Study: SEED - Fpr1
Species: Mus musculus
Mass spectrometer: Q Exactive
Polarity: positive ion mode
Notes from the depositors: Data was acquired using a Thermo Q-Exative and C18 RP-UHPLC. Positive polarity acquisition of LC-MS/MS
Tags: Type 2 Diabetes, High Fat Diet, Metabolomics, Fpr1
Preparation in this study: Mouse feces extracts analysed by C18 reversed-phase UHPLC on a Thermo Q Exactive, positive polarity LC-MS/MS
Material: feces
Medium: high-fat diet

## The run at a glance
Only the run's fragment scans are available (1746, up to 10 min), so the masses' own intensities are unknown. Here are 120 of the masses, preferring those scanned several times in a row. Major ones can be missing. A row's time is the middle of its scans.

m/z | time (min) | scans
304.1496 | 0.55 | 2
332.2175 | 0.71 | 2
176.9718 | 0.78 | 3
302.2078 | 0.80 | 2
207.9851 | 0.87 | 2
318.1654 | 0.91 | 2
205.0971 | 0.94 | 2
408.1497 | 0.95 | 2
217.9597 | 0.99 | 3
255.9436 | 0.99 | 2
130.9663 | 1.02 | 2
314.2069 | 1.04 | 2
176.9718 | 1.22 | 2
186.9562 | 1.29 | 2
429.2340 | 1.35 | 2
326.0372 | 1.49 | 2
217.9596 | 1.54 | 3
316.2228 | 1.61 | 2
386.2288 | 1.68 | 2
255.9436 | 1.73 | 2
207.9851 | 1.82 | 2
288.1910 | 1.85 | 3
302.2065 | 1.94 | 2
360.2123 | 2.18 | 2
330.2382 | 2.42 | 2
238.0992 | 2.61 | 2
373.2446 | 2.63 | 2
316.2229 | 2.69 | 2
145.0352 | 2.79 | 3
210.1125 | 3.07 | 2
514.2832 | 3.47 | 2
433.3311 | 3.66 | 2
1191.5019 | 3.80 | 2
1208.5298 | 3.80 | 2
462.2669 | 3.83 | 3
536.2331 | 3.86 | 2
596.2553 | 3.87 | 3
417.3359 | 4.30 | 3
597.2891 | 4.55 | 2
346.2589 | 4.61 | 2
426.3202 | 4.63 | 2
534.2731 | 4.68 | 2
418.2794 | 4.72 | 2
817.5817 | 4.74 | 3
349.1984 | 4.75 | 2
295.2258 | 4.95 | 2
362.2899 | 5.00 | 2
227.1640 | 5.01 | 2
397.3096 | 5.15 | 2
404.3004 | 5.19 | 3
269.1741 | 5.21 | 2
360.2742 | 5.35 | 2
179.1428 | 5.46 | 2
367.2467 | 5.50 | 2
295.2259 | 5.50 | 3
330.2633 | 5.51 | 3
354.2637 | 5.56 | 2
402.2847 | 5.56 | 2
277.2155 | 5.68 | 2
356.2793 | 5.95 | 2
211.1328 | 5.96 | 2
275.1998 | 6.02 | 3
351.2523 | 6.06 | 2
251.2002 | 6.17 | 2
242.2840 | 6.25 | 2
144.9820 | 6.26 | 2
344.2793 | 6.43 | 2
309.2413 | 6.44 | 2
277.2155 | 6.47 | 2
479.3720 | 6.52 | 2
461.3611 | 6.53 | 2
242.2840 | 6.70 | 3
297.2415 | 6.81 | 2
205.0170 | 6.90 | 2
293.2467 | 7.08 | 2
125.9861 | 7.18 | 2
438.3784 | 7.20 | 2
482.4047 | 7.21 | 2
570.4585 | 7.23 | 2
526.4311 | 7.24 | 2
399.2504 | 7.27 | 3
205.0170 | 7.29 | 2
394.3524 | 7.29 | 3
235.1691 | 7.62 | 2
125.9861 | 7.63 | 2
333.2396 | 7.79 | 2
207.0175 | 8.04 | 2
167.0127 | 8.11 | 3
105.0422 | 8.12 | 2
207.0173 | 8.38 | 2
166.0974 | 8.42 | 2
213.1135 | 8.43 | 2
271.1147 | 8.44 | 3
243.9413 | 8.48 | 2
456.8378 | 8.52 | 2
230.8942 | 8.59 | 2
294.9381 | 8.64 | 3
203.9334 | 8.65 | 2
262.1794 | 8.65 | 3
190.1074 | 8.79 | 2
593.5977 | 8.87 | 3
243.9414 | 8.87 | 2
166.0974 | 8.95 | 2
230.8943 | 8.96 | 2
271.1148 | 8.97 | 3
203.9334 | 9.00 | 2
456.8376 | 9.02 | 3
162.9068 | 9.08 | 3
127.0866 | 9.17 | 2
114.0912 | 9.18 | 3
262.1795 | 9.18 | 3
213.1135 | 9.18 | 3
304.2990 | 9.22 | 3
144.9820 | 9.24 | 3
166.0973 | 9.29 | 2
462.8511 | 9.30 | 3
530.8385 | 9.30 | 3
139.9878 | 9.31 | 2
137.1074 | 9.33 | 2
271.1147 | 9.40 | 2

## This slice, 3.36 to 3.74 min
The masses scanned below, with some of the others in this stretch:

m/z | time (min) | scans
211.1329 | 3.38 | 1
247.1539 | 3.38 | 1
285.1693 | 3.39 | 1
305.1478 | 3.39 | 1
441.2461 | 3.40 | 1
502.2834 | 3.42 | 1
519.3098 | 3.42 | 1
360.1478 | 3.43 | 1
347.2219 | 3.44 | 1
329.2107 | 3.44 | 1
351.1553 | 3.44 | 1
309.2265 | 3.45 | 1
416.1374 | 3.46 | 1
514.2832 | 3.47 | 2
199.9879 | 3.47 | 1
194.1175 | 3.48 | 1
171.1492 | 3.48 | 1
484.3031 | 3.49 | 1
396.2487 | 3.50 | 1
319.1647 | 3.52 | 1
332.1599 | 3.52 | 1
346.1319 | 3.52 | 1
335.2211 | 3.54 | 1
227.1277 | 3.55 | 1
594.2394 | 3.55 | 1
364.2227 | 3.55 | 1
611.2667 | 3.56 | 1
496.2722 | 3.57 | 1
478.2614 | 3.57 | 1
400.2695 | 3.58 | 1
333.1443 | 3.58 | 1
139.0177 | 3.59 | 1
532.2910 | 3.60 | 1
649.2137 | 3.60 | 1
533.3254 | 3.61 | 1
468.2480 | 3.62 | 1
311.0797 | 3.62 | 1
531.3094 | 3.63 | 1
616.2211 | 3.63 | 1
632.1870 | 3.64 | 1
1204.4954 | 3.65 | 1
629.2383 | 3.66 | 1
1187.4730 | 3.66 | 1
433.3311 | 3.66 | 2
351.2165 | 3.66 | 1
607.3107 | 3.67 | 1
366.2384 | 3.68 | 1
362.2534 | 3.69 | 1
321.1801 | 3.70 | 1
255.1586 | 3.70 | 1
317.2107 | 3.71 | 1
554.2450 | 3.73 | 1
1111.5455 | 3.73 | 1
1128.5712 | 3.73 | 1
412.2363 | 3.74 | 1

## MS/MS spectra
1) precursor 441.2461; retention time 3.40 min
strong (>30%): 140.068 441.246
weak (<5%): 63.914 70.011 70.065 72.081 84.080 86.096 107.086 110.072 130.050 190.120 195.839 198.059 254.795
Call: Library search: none. No formula scored well. Small ions: 86.096 C5H12N+, 70.065 C4H8N+.

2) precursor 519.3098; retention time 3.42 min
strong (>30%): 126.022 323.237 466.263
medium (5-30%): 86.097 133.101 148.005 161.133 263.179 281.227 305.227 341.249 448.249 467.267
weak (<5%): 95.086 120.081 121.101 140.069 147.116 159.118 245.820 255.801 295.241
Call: Ion C25H47N2O7S+, likely [M+NH4]+ of C25H43NO7S; structure open. Estimated probability 0.72. Likely class: Steroids and steroid derivatives.
Structure candidates for C25H43NO7S [M+NH4]+, most likely first:
  CC(CC(=O)NCCS(=O)(=O)O)C1CCC2C3C(O)C(O)C4CC(O)CCC4(C)C3CCC12C (in silico) (0.10)
  CC(CC(=O)NCCS(=O)(=O)O)C1CCC2C3C(O)CC4CC(O)CCC4(C)C3CC(O)C12C (0.08)
  not listed (0.82)
Peak formulas, by exact mass:
  m/z 466.263 C25H40NO5S+
  m/z 341.249 C23H33O2+
  m/z 295.241 C22H31+
  m/z 281.227 C21H29+
  m/z 161.133 C12H17+
  m/z 147.116 C11H15+
  m/z 133.101 C10H13+
  m/z 126.022 C2H8NO3S+
  m/z 121.101 C9H13+
  m/z 120.081 C8H10N+
  m/z 95.086 C7H11+
  m/z 86.097 C5H12N+

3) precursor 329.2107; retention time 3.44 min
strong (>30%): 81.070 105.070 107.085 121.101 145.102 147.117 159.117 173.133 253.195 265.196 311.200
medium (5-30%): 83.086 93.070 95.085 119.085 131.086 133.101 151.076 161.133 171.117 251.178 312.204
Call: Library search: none. No formula scored well. Losses from the precursor: H2O to 311.200, CH2O2 + H2O to 265.196. Small ions: 173.133 C13H17+, 171.117 C13H15+, 161.133 C12H17+, 159.117 C12H15+, 147.117 C11H15+, 145.102 C11H13+, 133.101 C10H13+, 131.086 C10H11+, 121.101 C9H13+, 119.085 C9H11+, 107.085 C8H11+, 105.070 C8H9+, 95.085 C7H11+, 93.070 C7H9+, 83.086 C6H11+, 81.070 C6H9+.

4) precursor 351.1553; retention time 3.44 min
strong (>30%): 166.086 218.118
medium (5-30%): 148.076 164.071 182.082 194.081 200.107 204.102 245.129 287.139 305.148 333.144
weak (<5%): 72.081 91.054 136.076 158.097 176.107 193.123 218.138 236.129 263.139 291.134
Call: Tentative composition C17H23N2O6+. Estimated probability 0.53.
Peak formulas, by exact mass:
  m/z 333.144 C17H21N2O5+
  m/z 305.148 C16H21N2O4+
  m/z 287.139 C16H19N2O3+
  m/z 245.129 C14H17N2O2+
  m/z 218.118 C13H16NO2+
  m/z 204.102 C12H14NO2+
  m/z 200.107 C13H14NO+
  m/z 194.081 C10H12NO3+
  m/z 182.082 C9H12NO3+
  m/z 176.107 C11H14NO+
  m/z 166.086 C9H12NO2+
  m/z 164.071 C9H10NO2+
  m/z 158.097 C11H12N+
  m/z 148.076 C9H10NO+

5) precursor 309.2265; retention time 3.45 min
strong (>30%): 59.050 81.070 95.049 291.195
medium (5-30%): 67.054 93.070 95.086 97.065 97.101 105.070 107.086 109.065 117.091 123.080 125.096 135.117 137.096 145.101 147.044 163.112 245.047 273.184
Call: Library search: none. No formula scored well. Small ions: 163.112 C11H15O+, 137.096 C9H13O+, 135.117 C10H15+, 125.096 C8H13O+, 123.080 C8H11O+, 117.091 C6H13O2+, 109.065 C7H9O+, 107.086 C8H11+, 105.070 C8H9+, 97.101 C7H13+, 97.065 C6H9O+, 95.086 C7H11+, 95.049 C6H7O+, 93.070 C7H9+, 81.070 C6H9+, 67.054 C5H7+, 59.050 C3H7O+.

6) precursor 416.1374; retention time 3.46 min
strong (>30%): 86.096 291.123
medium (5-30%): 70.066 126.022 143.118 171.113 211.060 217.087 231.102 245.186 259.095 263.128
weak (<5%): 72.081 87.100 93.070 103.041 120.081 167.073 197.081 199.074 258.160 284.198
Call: Ion C18H26NO8S+, likely [M+H]+ of C18H25NO8S; structure open. A better scan would help confirm this. Estimated probability 0.73.
Structure candidates for C18H25NO8S [M+H]+, most likely first:
  COC1=C(OC)C(=O)C(CC=C(C)CCC(=O)NCCS(=O)(=O)O)=C(C)C1=O (in silico) (0.15)
  not listed (0.85)
Peak formulas, by exact mass:
  m/z 291.123 C16H19O5+
  m/z 263.128 C15H19O4+
  m/z 259.095 C15H15O4+
  m/z 231.102 C14H15O3+
  m/z 217.087 C13H13O3+
  m/z 211.060 C10H11O5+
  m/z 199.074 C13H11O2+
  m/z 126.022 C2H8NO3S+
  m/z 120.081 C8H10N+
  m/z 86.096 C5H12N+
  m/z 70.066 C4H8N+

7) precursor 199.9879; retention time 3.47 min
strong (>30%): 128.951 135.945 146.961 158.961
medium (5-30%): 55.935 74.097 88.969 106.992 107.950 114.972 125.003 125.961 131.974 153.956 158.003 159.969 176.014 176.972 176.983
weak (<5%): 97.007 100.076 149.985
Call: Likely inorganic or metal-containing ion. Estimated probability 0.80.

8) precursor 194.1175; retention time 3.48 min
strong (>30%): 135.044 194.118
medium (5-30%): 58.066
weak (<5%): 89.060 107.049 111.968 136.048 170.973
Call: Tentatively (4-carboxyphenyl)methyl-trimethylazanium, C[N+](C)(C)Cc1ccc(C(=O)O)cc1 (C11H16NO2, [M]+). Estimated probability 0.58.
Structure candidates for C11H16NO2 [M]+, most likely first:
  (4-carboxyphenyl)methyl-trimethylazanium, C[N+](C)(C)Cc1ccc(C(=O)O)cc1 (0.58)
  (3-carboxyphenyl)methyl-trimethylazanium, C[N+](C)(C)Cc1cccc(C(=O)O)c1 (0.06)
  not listed (0.36)
Peak formulas, by exact mass:
  m/z 194.118 C11H16NO2+ precursor
  m/z 135.044 C8H7O2+
  m/z 107.049 C7H7O+
  m/z 58.066 C3H8N+

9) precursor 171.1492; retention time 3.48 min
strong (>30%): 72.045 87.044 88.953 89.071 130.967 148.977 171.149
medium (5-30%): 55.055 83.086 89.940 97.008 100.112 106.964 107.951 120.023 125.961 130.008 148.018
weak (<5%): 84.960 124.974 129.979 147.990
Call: Ion C9H19N2O+, likely [M+H]+ of C9H18N2O; structure open. Much of the strong signal is not assigned to this ion.

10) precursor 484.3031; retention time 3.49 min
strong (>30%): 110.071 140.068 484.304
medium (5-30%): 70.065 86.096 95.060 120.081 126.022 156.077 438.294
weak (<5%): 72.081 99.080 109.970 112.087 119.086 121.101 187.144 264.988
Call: Tentative composition C24H42N3O7+. A better scan would help confirm this. Estimated probability 0.58.
Peak formulas, by exact mass:
  m/z 484.304 C24H42N3O7+ precursor
  m/z 187.144 C9H19N2O2+
  m/z 156.077 C6H10N3O2+
  m/z 121.101 C9H13+
  m/z 120.081 C8H10N+
  m/z 119.086 C9H11+
  m/z 112.087 C5H10N3+
  m/z 110.071 C5H8N3+
  m/z 99.080 C6H11O+
  m/z 95.060 C5H7N2+
  m/z 86.096 C5H12N+
  m/z 72.081 C4H10N+
  m/z 70.065 C4H8N+

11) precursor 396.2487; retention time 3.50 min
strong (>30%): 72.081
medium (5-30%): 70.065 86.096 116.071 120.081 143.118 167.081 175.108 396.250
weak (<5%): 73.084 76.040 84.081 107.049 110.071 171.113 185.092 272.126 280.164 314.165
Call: Ion C20H34N3O5+, likely [M+H]+ of C20H33N3O5; structure open. A better scan would help confirm this. Estimated probability 0.88.
Structure candidates for C20H33N3O5 [M+H]+, most likely first:
  O=C(O)CCCCCCCCCCCCC(=O)NC(Cc1cnc[nH]1)C(=O)O (in silico) (0.16)
  not listed (0.84)
Peak formulas, by exact mass:
  m/z 396.250 C20H34N3O5+ precursor
  m/z 185.092 C8H13N2O3+
  m/z 175.108 C7H15N2O3+
  m/z 171.113 C8H15N2O2+
  m/z 167.081 C8H11N2O2+
  m/z 143.118 C7H15N2O+
  m/z 120.081 C8H10N+
  m/z 116.071 C5H10NO2+
  m/z 110.071 C5H8N3+
  m/z 86.096 C5H12N+
  m/z 72.081 C4H10N+
  m/z 70.065 C4H8N+

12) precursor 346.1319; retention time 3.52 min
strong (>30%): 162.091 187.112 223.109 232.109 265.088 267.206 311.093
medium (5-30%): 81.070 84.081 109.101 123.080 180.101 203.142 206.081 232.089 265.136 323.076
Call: Tentative composition C15H24NO6S+.

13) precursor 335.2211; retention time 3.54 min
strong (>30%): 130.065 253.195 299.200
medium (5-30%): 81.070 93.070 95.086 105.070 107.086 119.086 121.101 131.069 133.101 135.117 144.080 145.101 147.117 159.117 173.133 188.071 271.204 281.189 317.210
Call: Ion C20H31O4+, likely [M+H]+ of C20H30O4; structure open. Estimated probability 0.85.
Structure candidates for C20H30O4 [M+H]+, most likely first:
  CC12CCC(O)CC1=CCC1C2CCC2(C)C1CCC2(O)C(=O)O (0.07)
  CC12CC(=O)C3C(CCC4CC(O)CCC43C)C1CCC2C(=O)O (0.05)
  not listed (0.88)
Peak formulas, by exact mass:
  m/z 317.210 C20H29O3+
  m/z 299.200 C20H27O2+
  m/z 281.189 C20H25O+
  m/z 253.195 C19H25+
  m/z 173.133 C13H17+
  m/z 159.117 C12H15+
  m/z 147.117 C11H15+
  m/z 145.101 C11H13+
  m/z 135.117 C10H15+
  m/z 133.101 C10H13+
  m/z 121.101 C9H13+
  m/z 119.086 C9H11+
  m/z 107.086 C8H11+
  m/z 105.070 C8H9+
  m/z 95.086 C7H11+
  m/z 93.070 C7H9+
  m/z 81.070 C6H9+

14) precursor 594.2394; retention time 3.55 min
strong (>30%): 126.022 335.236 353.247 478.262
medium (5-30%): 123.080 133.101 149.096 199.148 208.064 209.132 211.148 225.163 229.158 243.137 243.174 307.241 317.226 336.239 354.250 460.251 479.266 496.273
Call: Ion C26H44NO10S2+, likely [M+H]+ of C26H43NO10S2; structure open. Estimated probability 0.90. Likely class: Steroids and steroid derivatives.
Structure candidates for C26H43NO10S2 [M+H]+, most likely first:
  CC(CCC(=O)NCCS(=O)(=O)O)C1CCC2C3C(OS(=O)(=O)O)CC4CC(=O)CCC4(C)C3CC(O)C12C (in silico) (0.08)
  CC(CCC(=O)NCCS(=O)(=O)O)C1CCC2C3C(O)C=C4CC(OS(=O)(=O)O)CCC4(C)C3CC(O)C12C (0.07)
  CC(CCC(=O)NCCS(=O)(=O)O)C1CCC2C3C(O)CC4CC(=O)CCC4(C)C3CC(OS(=O)(=O)O)C12C (in silico) (0.06)
  not listed (0.79)
Peak formulas, by exact mass:
  m/z 496.273 C26H42NO6S+
  m/z 460.251 C23H40O7S+•
  m/z 353.247 C24H33O2+
  m/z 335.236 C24H31O+
  m/z 317.226 C24H29+
  m/z 307.241 C23H31+
  m/z 243.174 C17H23O+
  m/z 243.137 C16H19O2+
  m/z 229.158 C16H21O+
  m/z 225.163 C17H21+
  m/z 211.148 C16H19+
  m/z 209.132 C16H17+
  m/z 208.064 C7H14NO4S+
  m/z 199.148 C15H19+
  m/z 149.096 C10H13O+
  m/z 133.101 C10H13+
  m/z 126.022 C2H8NO3S+
  m/z 123.080 C8H11O+

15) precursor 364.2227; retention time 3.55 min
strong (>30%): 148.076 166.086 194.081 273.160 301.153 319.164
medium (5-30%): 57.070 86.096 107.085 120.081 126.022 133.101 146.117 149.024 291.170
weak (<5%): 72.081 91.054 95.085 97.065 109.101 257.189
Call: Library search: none. Candidate ion formulas, none certain: C19H30N3O4+ 0.67. The first would be C19H29N3O4 as [M+H]+. Assuming C19H30N3O4+: assigned product ions: 319.164 C17H23N2O4+, 291.170 C16H23N2O3+, 273.160 C16H21N2O2+, 194.081 C10H12NO3+, 166.086 C9H12NO2+, 149.024 C8H5O3+, 148.076 C9H10NO+, 146.117 C7H16NO2+, 133.101 C10H13+, 120.081 C8H10N+, 109.101 C8H13+, 107.085 C8H11+, 95.085 C7H11+, 91.054 C7H7+, 86.096 C5H12N+, 57.070 C4H9+. Losses from the precursor: C2H7N to 319.164, C3H9NO2 to 273.160.

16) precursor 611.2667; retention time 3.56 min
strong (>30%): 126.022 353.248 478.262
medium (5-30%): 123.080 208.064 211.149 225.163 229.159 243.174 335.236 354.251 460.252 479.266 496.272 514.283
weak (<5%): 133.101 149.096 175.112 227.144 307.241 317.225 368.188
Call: Appears at about the same time as scan 14, and together they fit one molecule, C26H43NO10S2, as [M+H]+ there and [M+NH4]+ here. That would make the ion C26H47N2O10S2+.
Structure candidates for C26H43NO10S2 [M+NH4]+, most likely first:
  Taurocholenate sulfate, CC(C=CC(=O)NCCS(=O)(=O)O)C1CCC2C3C(O)CC4CC(OS(=O)(=O)O)CCC4(C)C3CC(O)C12C (0.10)
  CC(CCC(=O)NCCS(=O)(=O)O)C1CCC2C3C(OS(=O)(=O)O)CC4CC(=O)CCC4(C)C3CC(O)C12C (in silico) (0.07)
  CC(CCC(=O)NCCS(=O)(=O)O)C1CCC2C3C(O)CC4CC(=O)CCC4(C)C3CC(OS(=O)(=O)O)C12C (in silico) (0.04)
  not listed (0.79)
Peak formulas, by exact mass:
  m/z 514.283 C26H44NO7S+
  m/z 317.225 C16H33N2O2S+
  m/z 243.174 C17H23O+
  m/z 229.159 C16H21O+
  m/z 225.163 C17H21+
  m/z 211.149 C16H19+
  m/z 208.064 C7H14NO4S+
  m/z 133.101 C10H13+
  m/z 126.022 C2H8NO3S+
  m/z 123.080 C8H11O+

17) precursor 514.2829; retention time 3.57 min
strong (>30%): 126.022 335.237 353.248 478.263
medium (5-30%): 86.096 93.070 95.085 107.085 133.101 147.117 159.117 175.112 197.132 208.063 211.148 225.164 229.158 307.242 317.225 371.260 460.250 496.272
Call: Tentatively 7-oxo-taurodeoxycholate, CC(CCC(=O)NCCS(=O)(=O)O)C1CCC2C3C(=O)CC4CC(O)CCC4(C)C3CC(O)C12C (C26H43NO7S, [M+H]+). Estimated probability 0.51.
Structure candidates for C26H43NO7S [M+H]+, most likely first:
  7-oxo-taurodeoxycholate, CC(CCC(=O)NCCS(=O)(=O)O)C1CCC2C3C(=O)CC4CC(O)CCC4(C)C3CC(O)C12C (0.51)
  not listed (0.49)
Peak formulas, by exact mass:
  m/z 496.272 C26H42NO6S+
  m/z 478.263 C26H40NO5S+
  m/z 353.248 C24H33O2+
  m/z 335.237 C24H31O+
  m/z 317.225 C24H29+
  m/z 307.242 C23H31+
  m/z 229.158 C16H21O+
  m/z 225.164 C17H21+
  m/z 211.148 C16H19+
  m/z 208.063 C7H14NO4S+
  m/z 197.132 C15H17+
  m/z 175.112 C12H15O+
  m/z 159.117 C12H15+
  m/z 147.117 C11H15+
  m/z 133.101 C10H13+
  m/z 126.022 C2H8NO3S+
  m/z 107.085 C8H11+
  m/z 95.085 C7H11+
  m/z 93.070 C7H9+
  m/z 86.096 C5H12N+

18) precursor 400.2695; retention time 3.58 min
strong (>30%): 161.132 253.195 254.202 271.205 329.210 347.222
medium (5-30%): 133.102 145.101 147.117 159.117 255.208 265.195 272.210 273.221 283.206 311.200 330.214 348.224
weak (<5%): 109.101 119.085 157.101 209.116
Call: [M+NH4]+ of C21H34O6; a weak lead is CC12CCC(O)CC1CCC1C2C(O)CC2(C)C1CCC2(O)C(O)C(=O)O or something close to it. Estimated probability 0.52. Likely class: Steroids and steroid derivatives.
Structure candidates for C21H34O6 [M+NH4]+, most likely first:
  CC12CCC(O)CC1CCC1C2C(O)CC2(C)C1CCC2(O)C(O)C(=O)O (0.37)
  not listed (0.63)
Peak formulas, by exact mass:
  m/z 347.222 C21H31O4+
  m/z 329.210 C21H29O3+
  m/z 311.200 C21H27O2+
  m/z 283.206 C20H27O+
  m/z 273.221 C19H29O+
  m/z 271.205 C19H27O+
  m/z 265.195 C20H25+
  m/z 254.202 C19H26+•
  m/z 253.195 C19H25+
  m/z 161.132 C12H17+
  m/z 159.117 C12H15+
  m/z 157.101 C12H13+
  m/z 147.117 C11H15+
  m/z 145.101 C11H13+
  m/z 133.102 C10H13+
  m/z 119.085 C9H11+
  m/z 109.101 C8H13+

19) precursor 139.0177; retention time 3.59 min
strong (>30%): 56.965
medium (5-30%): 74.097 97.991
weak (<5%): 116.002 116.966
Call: Likely inorganic or metal-containing ion. Estimated probability 0.80.

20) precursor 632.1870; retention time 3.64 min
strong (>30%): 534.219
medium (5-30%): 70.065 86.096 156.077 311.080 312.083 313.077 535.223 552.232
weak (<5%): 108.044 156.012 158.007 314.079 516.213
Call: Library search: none. No formula scored well. Losses from the precursor: SO3 to 552.232. Small ions: 156.077 C6H10N3O2+, 86.096 C5H12N+, 70.065 C4H8N+.

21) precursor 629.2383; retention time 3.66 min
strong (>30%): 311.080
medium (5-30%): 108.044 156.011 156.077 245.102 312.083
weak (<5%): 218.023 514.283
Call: Tentative composition C36H37O10+. This ion alone may not settle the call. Much of the strong signal is not assigned to this ion.

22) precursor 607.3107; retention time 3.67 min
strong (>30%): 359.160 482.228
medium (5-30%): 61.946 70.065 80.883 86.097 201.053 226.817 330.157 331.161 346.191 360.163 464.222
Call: Ion C33H43N4O7+, likely [M+H]+ of C33H42N4O7; structure open. Estimated probability 0.84. Likely class: Tetrapyrroles and derivatives.
Peak formulas, by exact mass:
  m/z 482.228 C26H32N3O6+
  m/z 464.222 C31H30NO3+
  m/z 359.160 C19H23N2O5+
  m/z 346.191 C22H24N3O+
  m/z 331.161 C13H23N4O6+
  m/z 330.157 C18H22N2O4+•
  m/z 86.097 C5H12N+
  m/z 70.065 C4H8N+

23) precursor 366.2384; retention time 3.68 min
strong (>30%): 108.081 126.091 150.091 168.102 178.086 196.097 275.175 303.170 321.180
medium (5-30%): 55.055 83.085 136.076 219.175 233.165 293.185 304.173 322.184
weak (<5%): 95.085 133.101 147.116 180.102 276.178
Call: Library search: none. Candidate ion formulas, none certain: C19H32N3O4+ 0.76. The first would be C19H31N3O4 as [M+H]+. Assuming C19H32N3O4+: assigned ions: 321.180 C17H25N2O4+, 303.170 C17H23N2O3+, 293.185 C16H25N2O3+, 275.175 C16H23N2O2+, 233.165 C14H21N2O+, 219.175 C15H23O+, 196.097 C10H14NO3+, 178.086 C10H12NO2+, 168.102 C9H14NO2+, 150.091 C9H12NO+, 136.076 C8H10NO+, 126.091 C7H12NO+, 108.081 C7H10N+, 83.085 C6H11+, 55.055 C4H7+. Losses from the precursor: C2H7N to 321.180, C3H9NO2 to 275.175.

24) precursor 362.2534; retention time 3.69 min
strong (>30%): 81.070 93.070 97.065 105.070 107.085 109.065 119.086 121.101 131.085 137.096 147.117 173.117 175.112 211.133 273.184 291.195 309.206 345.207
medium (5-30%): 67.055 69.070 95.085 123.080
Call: Ion C18H36NO6+, likely [M+NH4]+ of C18H32O6; structure open. Estimated probability 0.97.
Structure candidates for C18H32O6 [M+NH4]+, most likely first:
  delta14-10-PhytoF, CCC(O)C=CC1OC(C(O)CCCCCCCC(=O)O)CC1O (0.13)
  delta14-9-PhytoF, CCC(O)C=CC(O)C1CC(O)C(CCCCCCCC(=O)O)O1 (0.09)
  delta10-13-PhytoF, CCC1OC(C(O)C=CC(O)CCCCCCCC(=O)O)CC1O (0.04)
  FA 18:2+4O, CCC(O)C1CC(O)C(C=CC(O)CCCCCCCC(=O)O)O1 (0.04)
  not listed (0.70)
Peak formulas, by exact mass:
  m/z 309.206 C18H29O4+
  m/z 291.195 C18H27O3+
  m/z 175.112 C12H15O+
  m/z 173.117 C9H17O3+
  m/z 147.117 C11H15+
  m/z 137.096 C9H13O+
  m/z 131.085 C10H11+
  m/z 123.080 C8H11O+
  m/z 121.101 C9H13+
  m/z 119.086 C9H11+
  m/z 109.065 C7H9O+
  m/z 107.085 C8H11+
  m/z 105.070 C8H9+
  m/z 97.065 C6H9O+
  m/z 95.085 C7H11+
  m/z 93.070 C7H9+
  m/z 81.070 C6H9+
  m/z 69.070 C5H9+
  m/z 67.055 C5H7+

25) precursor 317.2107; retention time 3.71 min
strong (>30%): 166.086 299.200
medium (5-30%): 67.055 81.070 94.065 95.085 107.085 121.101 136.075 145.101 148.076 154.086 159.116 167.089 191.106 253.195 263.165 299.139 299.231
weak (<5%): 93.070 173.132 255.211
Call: Ion formula C20H29O3+; adduct and structure open. May be an in-source fragment. Much of the strong signal is not assigned to this ion.

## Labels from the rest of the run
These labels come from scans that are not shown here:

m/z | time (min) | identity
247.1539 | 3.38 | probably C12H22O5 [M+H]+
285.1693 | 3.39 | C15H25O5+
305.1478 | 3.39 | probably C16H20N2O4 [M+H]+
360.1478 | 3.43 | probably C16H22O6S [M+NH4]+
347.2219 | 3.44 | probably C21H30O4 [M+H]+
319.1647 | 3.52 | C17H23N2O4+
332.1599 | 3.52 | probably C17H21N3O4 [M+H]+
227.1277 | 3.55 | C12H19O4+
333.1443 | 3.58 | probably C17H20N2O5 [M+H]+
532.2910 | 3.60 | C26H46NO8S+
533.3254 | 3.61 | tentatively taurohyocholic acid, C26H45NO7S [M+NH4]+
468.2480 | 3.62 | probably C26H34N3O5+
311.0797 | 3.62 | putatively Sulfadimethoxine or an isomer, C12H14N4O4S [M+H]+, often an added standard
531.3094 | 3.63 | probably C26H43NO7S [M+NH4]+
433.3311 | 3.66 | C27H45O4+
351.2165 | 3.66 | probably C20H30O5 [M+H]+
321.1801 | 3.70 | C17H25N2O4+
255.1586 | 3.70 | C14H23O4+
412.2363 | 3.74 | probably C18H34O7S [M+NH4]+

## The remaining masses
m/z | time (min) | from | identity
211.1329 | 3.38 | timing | probably [M+H-2H2O]+ of the molecule that gives 247.1539 (C12H22O5)
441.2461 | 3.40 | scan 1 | not assigned
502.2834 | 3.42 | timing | probably [M+H]+ of the molecule that gives 519.3098 (C25H43NO7S)
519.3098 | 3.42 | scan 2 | probably C25H43NO7S [M+NH4]+
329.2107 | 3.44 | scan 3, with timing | probably [M+H-H2O]+ of the molecule that gives 347.2219 (C21H30O4)
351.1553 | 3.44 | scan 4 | tentatively C17H23N2O6+
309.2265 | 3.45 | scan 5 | not assigned
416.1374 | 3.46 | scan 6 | probably C18H25NO8S [M+H]+
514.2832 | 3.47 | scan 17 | tentatively 7-oxo-taurodeoxycholate, C26H43NO7S [M+H]+
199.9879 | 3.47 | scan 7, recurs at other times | probably an inorganic or metal-containing ion (perhaps background, or a peak's tail)
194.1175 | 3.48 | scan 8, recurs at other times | tentatively (4-carboxyphenyl)methyl-trimethylazanium, C11H16NO2 [M]+, usually a lab contaminant (perhaps background, or a peak's tail)
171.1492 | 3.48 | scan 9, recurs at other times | probably C9H18N2O [M+H]+ (the spectrum may be mixed) (perhaps background, or a peak's tail)
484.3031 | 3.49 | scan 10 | tentatively C24H42N3O7+
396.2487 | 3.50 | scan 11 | probably C20H33N3O5 [M+H]+
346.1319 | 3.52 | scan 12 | tentatively C15H24NO6S+
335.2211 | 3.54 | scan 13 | probably C20H30O4 [M+H]+
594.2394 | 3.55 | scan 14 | probably C26H43NO10S2 [M+H]+
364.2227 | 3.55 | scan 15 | not assigned
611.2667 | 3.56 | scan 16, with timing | probably [M+NH4]+ of the molecule that gives 594.2394 (C26H43NO10S2)
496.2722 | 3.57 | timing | probably [M+H-H2O]+ of the molecule that gives 531.3094 (C26H43NO7S)
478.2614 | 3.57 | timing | probably [M+H-2H2O]+ of the molecule that gives 531.3094 (C26H43NO7S)
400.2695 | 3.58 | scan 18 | tentatively CC12CCC(O)CC1CCC1C2C(O)CC2(C)C1CCC2(O)C(O)C(=O)O or an isomer, C21H34O6 [M+NH4]+
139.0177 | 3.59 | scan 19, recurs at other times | probably an inorganic or metal-containing ion (perhaps background, or a peak's tail)
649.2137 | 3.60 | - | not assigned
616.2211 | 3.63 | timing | probably [M+Na]+ of the molecule that gives 594.2394 (C26H43NO10S2)
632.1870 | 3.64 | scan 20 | not assigned
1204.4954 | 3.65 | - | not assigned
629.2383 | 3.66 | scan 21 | tentatively C36H37O10+ (the spectrum may be mixed)
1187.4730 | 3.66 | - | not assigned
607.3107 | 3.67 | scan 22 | probably C33H42N4O7 [M+H]+
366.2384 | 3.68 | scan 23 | not assigned
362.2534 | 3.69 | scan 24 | probably C18H32O6 [M+NH4]+
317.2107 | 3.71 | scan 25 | probably C20H29O3+ (the spectrum may be mixed)
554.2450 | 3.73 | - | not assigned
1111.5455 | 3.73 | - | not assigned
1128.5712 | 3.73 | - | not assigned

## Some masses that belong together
- At 3.38 min, 2 masses probably come from one molecule, C12H22O5: 247.1539 [M+H]+ and 211.1329 [M+H-2H2O]+.
- At 3.42 min, 2 masses probably come from one molecule, C25H43NO7S: 519.3098 [M+NH4]+ and 502.2834 [M+H]+.
- At 3.44 min, 2 masses probably come from one molecule, C21H30O4: 347.2219 [M+H]+ and 329.2107 [M+H-H2O]+.
- At 3.55 min, 3 masses probably come from one molecule, C26H43NO10S2: 594.2394 [M+H]+, 616.2211 [M+Na]+ and 611.2667 [M+NH4]+.
- At 3.63 min, 3 masses probably come from one molecule, C26H43NO7S: 531.3094 [M+NH4]+, 496.2722 [M+H-H2O]+ and 478.2614 [M+H-2H2O]+.